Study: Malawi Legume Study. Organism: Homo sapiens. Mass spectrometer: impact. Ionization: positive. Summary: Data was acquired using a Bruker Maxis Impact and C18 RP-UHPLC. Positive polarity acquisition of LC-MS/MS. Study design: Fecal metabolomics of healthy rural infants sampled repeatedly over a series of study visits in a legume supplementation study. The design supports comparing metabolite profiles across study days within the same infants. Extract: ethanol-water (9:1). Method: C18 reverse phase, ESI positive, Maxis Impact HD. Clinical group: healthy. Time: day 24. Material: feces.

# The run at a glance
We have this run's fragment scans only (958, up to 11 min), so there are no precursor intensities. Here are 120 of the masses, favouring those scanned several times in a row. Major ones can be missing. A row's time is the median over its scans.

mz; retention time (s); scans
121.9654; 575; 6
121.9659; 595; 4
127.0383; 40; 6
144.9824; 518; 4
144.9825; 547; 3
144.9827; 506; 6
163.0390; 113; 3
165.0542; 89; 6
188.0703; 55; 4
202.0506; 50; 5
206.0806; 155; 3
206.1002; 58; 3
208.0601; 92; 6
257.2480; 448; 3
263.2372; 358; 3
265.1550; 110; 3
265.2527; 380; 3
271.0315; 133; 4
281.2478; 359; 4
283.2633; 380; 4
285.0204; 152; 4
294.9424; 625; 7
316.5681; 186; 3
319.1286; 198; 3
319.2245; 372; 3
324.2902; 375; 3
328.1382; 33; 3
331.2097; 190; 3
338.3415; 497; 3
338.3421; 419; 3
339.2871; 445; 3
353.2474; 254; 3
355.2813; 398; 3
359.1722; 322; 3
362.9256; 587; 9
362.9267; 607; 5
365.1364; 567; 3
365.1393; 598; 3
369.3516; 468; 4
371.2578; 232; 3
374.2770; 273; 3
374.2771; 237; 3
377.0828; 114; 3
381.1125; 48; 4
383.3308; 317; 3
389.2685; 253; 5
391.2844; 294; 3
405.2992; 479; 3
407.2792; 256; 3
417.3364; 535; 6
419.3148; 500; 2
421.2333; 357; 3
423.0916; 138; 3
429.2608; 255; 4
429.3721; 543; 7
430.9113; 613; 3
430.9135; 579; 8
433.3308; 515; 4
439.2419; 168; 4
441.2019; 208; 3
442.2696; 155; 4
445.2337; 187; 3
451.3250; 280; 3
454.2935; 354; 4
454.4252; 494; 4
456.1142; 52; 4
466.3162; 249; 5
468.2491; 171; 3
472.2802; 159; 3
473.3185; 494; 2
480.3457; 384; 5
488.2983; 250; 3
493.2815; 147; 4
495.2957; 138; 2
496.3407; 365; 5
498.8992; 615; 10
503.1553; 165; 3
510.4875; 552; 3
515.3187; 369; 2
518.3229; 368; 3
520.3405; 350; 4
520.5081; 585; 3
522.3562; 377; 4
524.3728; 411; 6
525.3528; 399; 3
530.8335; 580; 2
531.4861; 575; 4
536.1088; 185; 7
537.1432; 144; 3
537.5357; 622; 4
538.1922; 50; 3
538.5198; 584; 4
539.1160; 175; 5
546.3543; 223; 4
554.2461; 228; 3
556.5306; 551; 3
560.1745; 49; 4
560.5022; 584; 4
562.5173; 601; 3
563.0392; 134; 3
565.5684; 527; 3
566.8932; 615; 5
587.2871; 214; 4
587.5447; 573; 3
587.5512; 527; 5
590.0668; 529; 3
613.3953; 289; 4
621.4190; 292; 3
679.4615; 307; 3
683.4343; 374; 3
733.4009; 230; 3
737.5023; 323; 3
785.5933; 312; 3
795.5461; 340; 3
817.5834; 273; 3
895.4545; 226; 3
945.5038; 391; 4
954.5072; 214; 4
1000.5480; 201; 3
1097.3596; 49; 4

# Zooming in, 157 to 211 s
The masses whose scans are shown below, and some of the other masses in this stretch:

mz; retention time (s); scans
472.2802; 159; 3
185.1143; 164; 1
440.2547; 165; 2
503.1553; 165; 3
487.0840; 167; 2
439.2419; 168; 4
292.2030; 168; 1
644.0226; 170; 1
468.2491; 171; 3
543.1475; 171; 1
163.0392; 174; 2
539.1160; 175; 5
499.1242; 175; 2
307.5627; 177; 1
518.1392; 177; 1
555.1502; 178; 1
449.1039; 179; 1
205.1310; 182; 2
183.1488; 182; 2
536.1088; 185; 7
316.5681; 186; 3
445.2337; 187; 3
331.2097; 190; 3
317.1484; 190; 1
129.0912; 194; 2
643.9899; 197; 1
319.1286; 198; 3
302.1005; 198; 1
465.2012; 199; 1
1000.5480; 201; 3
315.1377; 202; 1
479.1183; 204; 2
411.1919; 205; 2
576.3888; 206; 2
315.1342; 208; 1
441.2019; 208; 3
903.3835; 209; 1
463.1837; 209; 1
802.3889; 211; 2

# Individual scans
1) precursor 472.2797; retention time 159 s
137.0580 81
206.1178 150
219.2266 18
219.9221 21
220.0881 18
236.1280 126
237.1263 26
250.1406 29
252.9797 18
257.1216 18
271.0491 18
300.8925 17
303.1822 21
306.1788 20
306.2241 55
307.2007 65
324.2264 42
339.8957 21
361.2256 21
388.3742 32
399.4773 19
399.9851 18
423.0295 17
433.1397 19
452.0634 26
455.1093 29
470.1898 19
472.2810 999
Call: Likely formula C26H37N3O5 ([M+H]+, ion C26H38N3O5+). A better scan would help confirm this.
Assigned peaks:
m/z 206.1178 C12H16NO2+
m/z 220.0881 C14H10N3+
m/z 236.1280 C13H18NO3+
m/z 250.1406 C9H20N3O5+
m/z 306.2241 C22H28N+ (loss of C4H10N2O5)
m/z 307.2007 C17H27N2O3+ (loss of C9H11NO2)
m/z 324.2264 C17H30N3O3+ (loss of C9H8O2)
m/z 361.2256 C24H29N2O+
m/z 472.2810 C26H38N3O5+ (precursor)

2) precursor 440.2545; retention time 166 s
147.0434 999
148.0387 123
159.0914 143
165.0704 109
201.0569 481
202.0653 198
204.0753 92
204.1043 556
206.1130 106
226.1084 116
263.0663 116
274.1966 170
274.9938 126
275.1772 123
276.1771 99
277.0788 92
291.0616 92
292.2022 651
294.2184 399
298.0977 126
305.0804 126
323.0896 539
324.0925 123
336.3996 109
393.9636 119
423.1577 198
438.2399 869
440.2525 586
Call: Best ion formula, uncertain: C25H34N3O4+.
Candidates for C25H33N3O4 [M+H]+, with the chance of each:
O=C(C=Cc1ccc(O)cc1)NCCCNCCCCNC(=O)CCc1ccc(O)cc1 (in silico) (0.10)
O=C(C=Cc1ccc(O)cc1)NCCCCNCCCNC(=O)CCc1ccc(O)cc1 (in silico) (0.04)
not listed (0.86)
Assigned peaks:
m/z 147.0434 C9H7O2+
m/z 148.0387 C8H6NO2+
m/z 159.0914 C10H11N2+
m/z 165.0704 C13H9+
m/z 202.0653 C15H8N+
m/z 204.0753 C10H10N3O2+
m/z 206.1130 C7H16N3O4+
m/z 226.1084 C11H16NO4+
m/z 275.1772 C16H23N2O2+ (loss of C9H11NO2)
m/z 292.2022 C16H26N3O2+ (loss of C9H8O2)
m/z 294.2184 C16H28N3O2+ (loss of C9H6O2)
m/z 440.2525 C25H34N3O4+ (precursor)

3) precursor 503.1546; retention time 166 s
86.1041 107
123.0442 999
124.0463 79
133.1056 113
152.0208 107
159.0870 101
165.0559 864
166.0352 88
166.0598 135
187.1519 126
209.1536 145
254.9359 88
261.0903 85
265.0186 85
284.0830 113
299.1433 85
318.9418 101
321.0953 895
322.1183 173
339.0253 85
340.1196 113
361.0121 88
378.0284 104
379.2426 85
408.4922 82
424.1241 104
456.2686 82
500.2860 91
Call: Best ion formula, uncertain: C25H27O11+.
Assigned peaks:
m/z 123.0442 C7H7O2+
m/z 165.0559 C9H9O3+
m/z 209.1536 C13H21O2+
m/z 261.0903 C18H13O2+
m/z 265.0186 C8H9O10+
m/z 299.1433 C22H19O+
m/z 321.0953 C16H17O7+ (loss of C9H10O4)

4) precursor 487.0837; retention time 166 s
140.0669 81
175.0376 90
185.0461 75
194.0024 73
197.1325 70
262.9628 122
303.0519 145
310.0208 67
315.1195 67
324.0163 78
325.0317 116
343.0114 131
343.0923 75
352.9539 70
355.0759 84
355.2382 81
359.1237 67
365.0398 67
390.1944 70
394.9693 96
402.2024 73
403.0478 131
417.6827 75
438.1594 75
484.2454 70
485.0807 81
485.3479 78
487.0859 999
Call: Best ion formula, uncertain: C21H20NaO12+.

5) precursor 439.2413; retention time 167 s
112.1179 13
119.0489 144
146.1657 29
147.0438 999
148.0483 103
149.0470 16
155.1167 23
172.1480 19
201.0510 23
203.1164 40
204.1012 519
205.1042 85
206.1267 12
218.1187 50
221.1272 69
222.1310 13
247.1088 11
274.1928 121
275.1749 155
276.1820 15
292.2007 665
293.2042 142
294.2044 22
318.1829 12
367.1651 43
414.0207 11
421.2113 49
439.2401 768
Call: [M+H]+ of C25H31N3O4; probably Dicoumaroyl Spermidine, O=C(C=Cc1ccc(O)cc1)NCCCCNCCCNC(=O)C=Cc1ccc(O)cc1 or a near isomer. The selected precursor is its M+1 isotope peak.

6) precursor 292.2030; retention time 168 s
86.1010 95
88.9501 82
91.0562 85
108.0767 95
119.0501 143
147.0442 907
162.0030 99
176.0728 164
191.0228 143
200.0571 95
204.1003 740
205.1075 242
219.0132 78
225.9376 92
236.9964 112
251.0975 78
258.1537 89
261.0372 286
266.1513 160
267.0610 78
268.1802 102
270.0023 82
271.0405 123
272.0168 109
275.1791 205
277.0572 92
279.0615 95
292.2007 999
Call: Best ion formula, uncertain: C16H26N3O2+. Possibly formed in the source.

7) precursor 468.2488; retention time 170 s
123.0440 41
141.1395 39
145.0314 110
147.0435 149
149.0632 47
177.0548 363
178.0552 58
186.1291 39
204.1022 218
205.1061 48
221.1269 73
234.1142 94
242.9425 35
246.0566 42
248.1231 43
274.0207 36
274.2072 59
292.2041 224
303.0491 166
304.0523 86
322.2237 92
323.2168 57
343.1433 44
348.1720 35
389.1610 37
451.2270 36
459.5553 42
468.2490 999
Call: Likely formula C26H33N3O5 ([M+H]+, ion C26H34N3O5+).
Candidates for C26H33N3O5 [M+H]+, with the chance of each:
COc1cc(C=CC(=O)NCCCCNCCCNC(=O)C=Cc2ccc(O)cc2)ccc1O (0.15)
COc1cc(C=CC(=O)N(CCCN)CCCCNC(=O)C=Cc2ccc(O)cc2)ccc1O (0.08)
COc1cc(C=CC(=O)NCCCNCCCCNC(=O)C=Cc2ccc(O)cc2)ccc1O (0.04)
COc1cc(C=CC(=O)N(CCCCN)CCCNC(=O)C=Cc2ccc(O)cc2)ccc1O (0.04)
not listed (0.69)
Assigned peaks:
m/z 123.0440 C7H7O2+
m/z 141.1395 C8H17N2+
m/z 147.0435 C9H7O2+
m/z 177.0548 C10H9O3+
m/z 186.1291 C13H16N+
m/z 204.1022 C12H14NO2+
m/z 221.1269 C12H17N2O2+
m/z 234.1142 C13H16NO3+
m/z 248.1231 C9H18N3O5+
m/z 348.1720 C21H22N3O2+ (loss of C5H12O3)
m/z 468.2490 C26H34N3O5+ (precursor)

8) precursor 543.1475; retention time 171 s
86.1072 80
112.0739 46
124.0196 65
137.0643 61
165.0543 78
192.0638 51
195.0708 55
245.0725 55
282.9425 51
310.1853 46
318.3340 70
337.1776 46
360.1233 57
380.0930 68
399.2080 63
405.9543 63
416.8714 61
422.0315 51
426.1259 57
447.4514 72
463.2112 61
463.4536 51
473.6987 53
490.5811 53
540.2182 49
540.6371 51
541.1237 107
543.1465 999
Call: Best ion formula, uncertain: C25H28NaO12+. A better scan would help confirm this.

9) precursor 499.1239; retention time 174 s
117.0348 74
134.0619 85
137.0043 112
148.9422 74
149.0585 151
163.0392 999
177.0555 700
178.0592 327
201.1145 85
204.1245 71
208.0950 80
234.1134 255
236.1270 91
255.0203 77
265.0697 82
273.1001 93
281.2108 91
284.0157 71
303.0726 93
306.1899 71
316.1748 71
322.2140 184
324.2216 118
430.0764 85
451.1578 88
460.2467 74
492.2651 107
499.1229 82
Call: Composition C25H23O11+; not identified further. A better scan would help confirm this.
Candidates, with the chance of each:
Isochlorogenic acid A, O=C(C=Cc1ccc(O)c(O)c1)OC1CC(O)(C(=O)O)CC(OC(=O)C=Cc2ccc(O)c(O)c2)C1O as [M+H-H2O]+ (0.06)
3,4-Dicaffeoyl-1,5-quinolactone, O=C(C=Cc1ccc(O)c(O)c1)OC1CC2(O)CC(OC2=O)C1OC(=O)C=Cc1ccc(O)c(O)c1 as [M+H]+ (0.04)
Cynarin, O=C(C=Cc1ccc(O)c(O)c1)OC1CC(OC(=O)C=Cc2ccc(O)c(O)c2)(C(=O)O)CC(O)C1O as [M+H-H2O]+ (0.04)
not listed (0.86)
Assigned peaks:
m/z 117.0348 C8H5O+
m/z 149.0585 C9H9O2+
m/z 163.0392 C9H7O3+
m/z 177.0555 C10H9O3+
m/z 265.0697 C13H13O6+
m/z 303.0726 C12H15O9+ (loss of C13H8O2)
m/z 499.1229 C25H23O11+ (precursor)

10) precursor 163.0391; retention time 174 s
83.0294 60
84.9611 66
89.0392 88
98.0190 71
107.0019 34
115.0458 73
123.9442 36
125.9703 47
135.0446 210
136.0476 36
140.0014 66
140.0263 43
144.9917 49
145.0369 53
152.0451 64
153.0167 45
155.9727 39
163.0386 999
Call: Likely formula C9H6O3 ([M+H]+, ion C9H7O3+).

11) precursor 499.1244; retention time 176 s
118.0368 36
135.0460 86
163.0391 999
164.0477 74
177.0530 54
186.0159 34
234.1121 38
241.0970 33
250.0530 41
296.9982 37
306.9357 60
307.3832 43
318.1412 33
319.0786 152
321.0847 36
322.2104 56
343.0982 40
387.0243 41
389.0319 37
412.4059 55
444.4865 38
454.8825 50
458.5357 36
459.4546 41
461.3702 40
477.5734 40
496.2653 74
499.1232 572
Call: Composition C25H23O11+; not identified further.
Assigned peaks:
m/z 163.0391 C9H7O3+
m/z 499.1232 C25H23O11+ (precursor)

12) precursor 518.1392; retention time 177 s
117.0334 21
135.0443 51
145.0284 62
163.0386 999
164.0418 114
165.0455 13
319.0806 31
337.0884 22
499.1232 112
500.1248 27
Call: Composition C25H25O12+; not identified further. The selected precursor is its M+1 isotope peak.

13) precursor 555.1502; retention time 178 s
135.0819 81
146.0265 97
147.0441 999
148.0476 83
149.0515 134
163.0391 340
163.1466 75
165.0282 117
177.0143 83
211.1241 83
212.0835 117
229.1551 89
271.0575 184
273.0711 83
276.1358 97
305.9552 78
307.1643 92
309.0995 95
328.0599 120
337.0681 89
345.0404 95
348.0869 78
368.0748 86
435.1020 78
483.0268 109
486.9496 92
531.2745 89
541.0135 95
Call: Best ion formula, uncertain: C28H27O12+.
Assigned peaks:
m/z 147.0441 C9H7O2+
m/z 163.0391 C9H7O3+
m/z 309.0995 C15H17O7+

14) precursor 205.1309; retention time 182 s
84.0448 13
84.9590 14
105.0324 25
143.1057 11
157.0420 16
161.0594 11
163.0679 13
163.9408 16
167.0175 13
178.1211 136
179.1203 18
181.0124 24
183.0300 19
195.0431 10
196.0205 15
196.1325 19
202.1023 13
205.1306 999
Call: Composition C10H18N2NaO+; not identified further. A better scan would help confirm this.
Assigned peaks:
m/z 84.0448 C4H6NO+ (loss of C6H12NNa)
m/z 178.1211 C9H17NNaO+ (loss of HCN)
m/z 205.1306 C10H18N2NaO+ (precursor)

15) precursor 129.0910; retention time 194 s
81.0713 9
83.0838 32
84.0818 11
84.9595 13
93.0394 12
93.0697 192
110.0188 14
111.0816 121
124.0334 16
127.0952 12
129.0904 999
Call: Likely formula C7H12O2 ([M+H]+, ion C7H13O2+).
Candidates for C7H12O2 [M+H]+, with the chance of each:
Cyclohexanecarboxylic acid, O=C(O)C1CCCCC1 (0.17)
5-propyloxolan-2-one, CCCC1CCC(=O)O1 (0.07)
2,6-Heptanedione, CC(=O)CCCC(C)=O (0.05)
5-Methylhexane-2,3-dione, CC(=O)C(=O)CC(C)C (0.05)
not listed (0.66)
Assigned peaks:
m/z 93.0697 C7H9+ (loss of 2 H2O)
m/z 111.0816 C7H11O+ (loss of H2O)
m/z 129.0904 C7H13O2+ (precursor)

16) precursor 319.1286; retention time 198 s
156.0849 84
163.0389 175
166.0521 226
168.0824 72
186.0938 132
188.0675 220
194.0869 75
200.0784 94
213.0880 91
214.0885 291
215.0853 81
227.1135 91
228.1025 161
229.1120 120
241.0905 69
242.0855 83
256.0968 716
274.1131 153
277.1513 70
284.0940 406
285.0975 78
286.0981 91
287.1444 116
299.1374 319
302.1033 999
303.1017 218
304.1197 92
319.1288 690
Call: Composition C16H19N2O5+; not identified further.
Assigned peaks:
m/z 163.0389 C9H7O3+ (loss of C7H12N2O2)
m/z 213.0880 C9H13N2O4+ (loss of C7H6O)
m/z 228.1025 C14H14NO2+ (loss of C2H5NO3)
m/z 256.0968 C15H14NO3+ (loss of CH5NO2)
m/z 284.0940 C16H14NO4+ (loss of H2O + NH3)
m/z 302.1033 C16H16NO5+ (loss of NH3)
m/z 319.1288 C16H19N2O5+ (precursor)

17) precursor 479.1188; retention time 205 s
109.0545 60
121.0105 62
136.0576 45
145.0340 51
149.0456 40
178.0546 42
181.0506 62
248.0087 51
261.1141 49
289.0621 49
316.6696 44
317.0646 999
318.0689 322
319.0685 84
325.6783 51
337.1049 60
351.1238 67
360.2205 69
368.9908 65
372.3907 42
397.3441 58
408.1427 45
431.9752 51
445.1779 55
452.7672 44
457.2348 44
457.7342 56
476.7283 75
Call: Composition C22H23O12+; not identified further.
Assigned peaks:
m/z 149.0456 C5H9O5+
m/z 181.0506 C9H9O4+
m/z 261.1141 C15H17O4+
m/z 317.0646 C16H13O7+ (loss of C6H10O5)
m/z 337.1049 C20H17O5+ (loss of C2H6O7)

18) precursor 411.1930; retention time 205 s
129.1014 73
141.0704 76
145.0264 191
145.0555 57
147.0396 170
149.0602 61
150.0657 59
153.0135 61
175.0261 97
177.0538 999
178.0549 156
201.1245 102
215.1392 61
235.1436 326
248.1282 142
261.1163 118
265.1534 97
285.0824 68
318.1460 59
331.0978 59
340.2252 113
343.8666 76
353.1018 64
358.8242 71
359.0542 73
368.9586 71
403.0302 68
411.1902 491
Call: Likely formula C23H26N2O5 ([M+H]+, ion C23H27N2O5+).
Candidates for C23H26N2O5 [M+H]+, with the chance of each:
COc1cc(C=CC(=O)NCCCCNC(=O)C=Cc2ccc(O)cc2)ccc1O (0.39)
Coumaroyl feruloylputrescine, COc1cc(C=CC(=O)N(CCCCN)C(=O)C=Cc2ccc(O)cc2)ccc1O (0.04)
not listed (0.57)
Assigned peaks:
m/z 129.1014 C6H13N2O+
m/z 141.0704 C11H9+
m/z 147.0396 C4H7N2O4+
m/z 149.0602 C9H9O2+
m/z 177.0538 C10H9O3+
m/z 201.1245 C9H17N2O3+
m/z 215.1392 C10H19N2O3+ (loss of C13H8O2)
m/z 235.1436 C13H19N2O2+ (loss of C10H8O3)
m/z 248.1282 C14H18NO3+ (loss of C9H9NO2)
m/z 265.1534 C14H21N2O3+ (loss of C9H6O2)
m/z 411.1902 C23H27N2O5+ (precursor)

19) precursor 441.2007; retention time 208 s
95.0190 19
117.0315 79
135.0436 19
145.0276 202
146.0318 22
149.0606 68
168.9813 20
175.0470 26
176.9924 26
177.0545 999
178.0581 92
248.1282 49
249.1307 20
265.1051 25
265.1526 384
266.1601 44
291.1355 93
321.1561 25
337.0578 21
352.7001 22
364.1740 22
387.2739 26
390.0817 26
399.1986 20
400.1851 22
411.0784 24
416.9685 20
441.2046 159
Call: [M+H]+ of C24H28N2O6. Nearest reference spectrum Diferuloyl putrescine, COc1cc(C=CC(=O)NCCCCNC(=O)C=Cc2ccc(O)c(OC)c2)ccc1O; the fit is partial, so an isomer is as likely.
Assigned peaks:
m/z 145.0276 C9H5O2+
m/z 149.0606 C9H9O2+
m/z 177.0545 C10H9O3+
m/z 248.1282 C14H18NO3+ (loss of C10H11NO3)
m/z 291.1355 C15H19N2O4+ (loss of C9H10O2)
m/z 441.2046 C24H29N2O6+ (precursor)

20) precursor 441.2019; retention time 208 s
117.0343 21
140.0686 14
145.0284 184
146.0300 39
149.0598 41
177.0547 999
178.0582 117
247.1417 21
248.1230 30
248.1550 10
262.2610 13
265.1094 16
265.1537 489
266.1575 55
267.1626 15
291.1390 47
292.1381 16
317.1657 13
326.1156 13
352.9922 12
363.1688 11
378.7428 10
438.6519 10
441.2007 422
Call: [M+H]+ of Diferuloyl putrescine (C24H28N2O6); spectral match. COc1cc(C=CC(=O)NCCCCNC(=O)C=Cc2ccc(O)c(OC)c2)ccc1O.
Assigned peaks:
m/z 117.0343 C8H5O+
m/z 145.0284 C9H5O2+
m/z 149.0598 C9H9O2+ (piece *C=Cc1ccc(O)c(OC)c1)
m/z 177.0547 C10H9O3+ feruloyl acylium
m/z 265.1537 C14H21N2O3+ (piece *NCCCCNC(=O)C=Cc1ccc(O)c(OC)c1)
m/z 291.1390 C20H19O2+ (loss of C4H10N2O4)
m/z 441.2007 C24H29N2O6+ (precursor)

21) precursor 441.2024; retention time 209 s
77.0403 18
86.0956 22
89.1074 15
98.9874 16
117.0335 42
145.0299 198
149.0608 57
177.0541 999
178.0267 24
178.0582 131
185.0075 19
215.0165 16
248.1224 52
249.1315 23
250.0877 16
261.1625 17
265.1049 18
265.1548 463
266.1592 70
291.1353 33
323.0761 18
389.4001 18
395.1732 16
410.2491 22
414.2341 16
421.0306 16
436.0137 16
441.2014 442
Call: Formula C24H28N2O6, ion [M+H]+. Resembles Diferuloyl putrescine (COc1cc(C=CC(=O)NCCCCNC(=O)C=Cc2ccc(O)c(OC)c2)ccc1O) but not peak for peak; possibly an isomer.
Assigned peaks:
m/z 117.0335 C8H5O+
m/z 149.0608 C9H9O2+
m/z 177.0541 C10H9O3+
m/z 249.1315 C11H21O6+ (loss of C13H8N2)
m/z 265.1548 C14H21N2O3+ (loss of C10H8O3)
m/z 291.1353 C15H19N2O4+ (loss of C9H10O2)
m/z 441.2014 C24H29N2O6+ (precursor)

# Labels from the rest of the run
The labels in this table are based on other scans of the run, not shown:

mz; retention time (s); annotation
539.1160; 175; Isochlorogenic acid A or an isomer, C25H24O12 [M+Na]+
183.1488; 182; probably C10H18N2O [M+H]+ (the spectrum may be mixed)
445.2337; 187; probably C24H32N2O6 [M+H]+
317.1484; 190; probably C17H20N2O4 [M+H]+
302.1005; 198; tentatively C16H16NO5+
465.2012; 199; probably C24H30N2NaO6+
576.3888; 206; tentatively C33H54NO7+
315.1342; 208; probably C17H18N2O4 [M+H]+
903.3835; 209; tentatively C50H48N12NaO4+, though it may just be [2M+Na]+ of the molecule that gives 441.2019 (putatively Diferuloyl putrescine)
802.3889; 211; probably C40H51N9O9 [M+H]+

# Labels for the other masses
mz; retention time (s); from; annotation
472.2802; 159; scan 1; probably C26H37N3O5 [M+H]+
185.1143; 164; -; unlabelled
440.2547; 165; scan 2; tentatively C25H34N3O4+
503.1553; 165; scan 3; tentatively C25H27O11+
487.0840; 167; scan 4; tentatively C21H20NaO12+
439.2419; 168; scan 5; perhaps an isotope peak of C25H32N3O4+
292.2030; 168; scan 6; tentatively C16H26N3O2+
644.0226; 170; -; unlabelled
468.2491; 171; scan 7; probably C26H33N3O5 [M+H]+
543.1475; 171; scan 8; tentatively C25H28NaO12+
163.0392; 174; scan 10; probably C9H6O3 [M+H]+
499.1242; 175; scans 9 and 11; probably C25H23O11+
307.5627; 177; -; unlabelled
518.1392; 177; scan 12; perhaps an isotope peak of C25H25O12+
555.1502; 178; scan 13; tentatively C28H27O12+
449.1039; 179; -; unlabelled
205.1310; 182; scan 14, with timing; probably [M+Na]+ of the molecule that gives 183.1488 (C10H18N2O)
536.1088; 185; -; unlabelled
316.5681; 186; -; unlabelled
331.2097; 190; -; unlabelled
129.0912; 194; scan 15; probably C7H12O2 [M+H]+
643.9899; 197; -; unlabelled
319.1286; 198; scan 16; C16H19N2O5+
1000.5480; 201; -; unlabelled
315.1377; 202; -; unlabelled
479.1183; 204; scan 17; C22H23O12+
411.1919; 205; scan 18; probably C23H26N2O5 [M+H]+
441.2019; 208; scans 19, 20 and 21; putatively Diferuloyl putrescine, C24H28N2O6 [M+H]+
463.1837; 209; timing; probably [M+Na]+ of the molecule that gives 441.2019 (putatively Diferuloyl putrescine)

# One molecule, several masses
- At 182 s, 2 masses probably come from one molecule, C10H18N2O: 183.1488 [M+H]+ and 205.1310 [M+Na]+.
- At 208 s, 2 masses probably come from one molecule, putatively Diferuloyl putrescine (C24H28N2O6): 441.2019 [M+H]+ and 463.1837 [M+Na]+.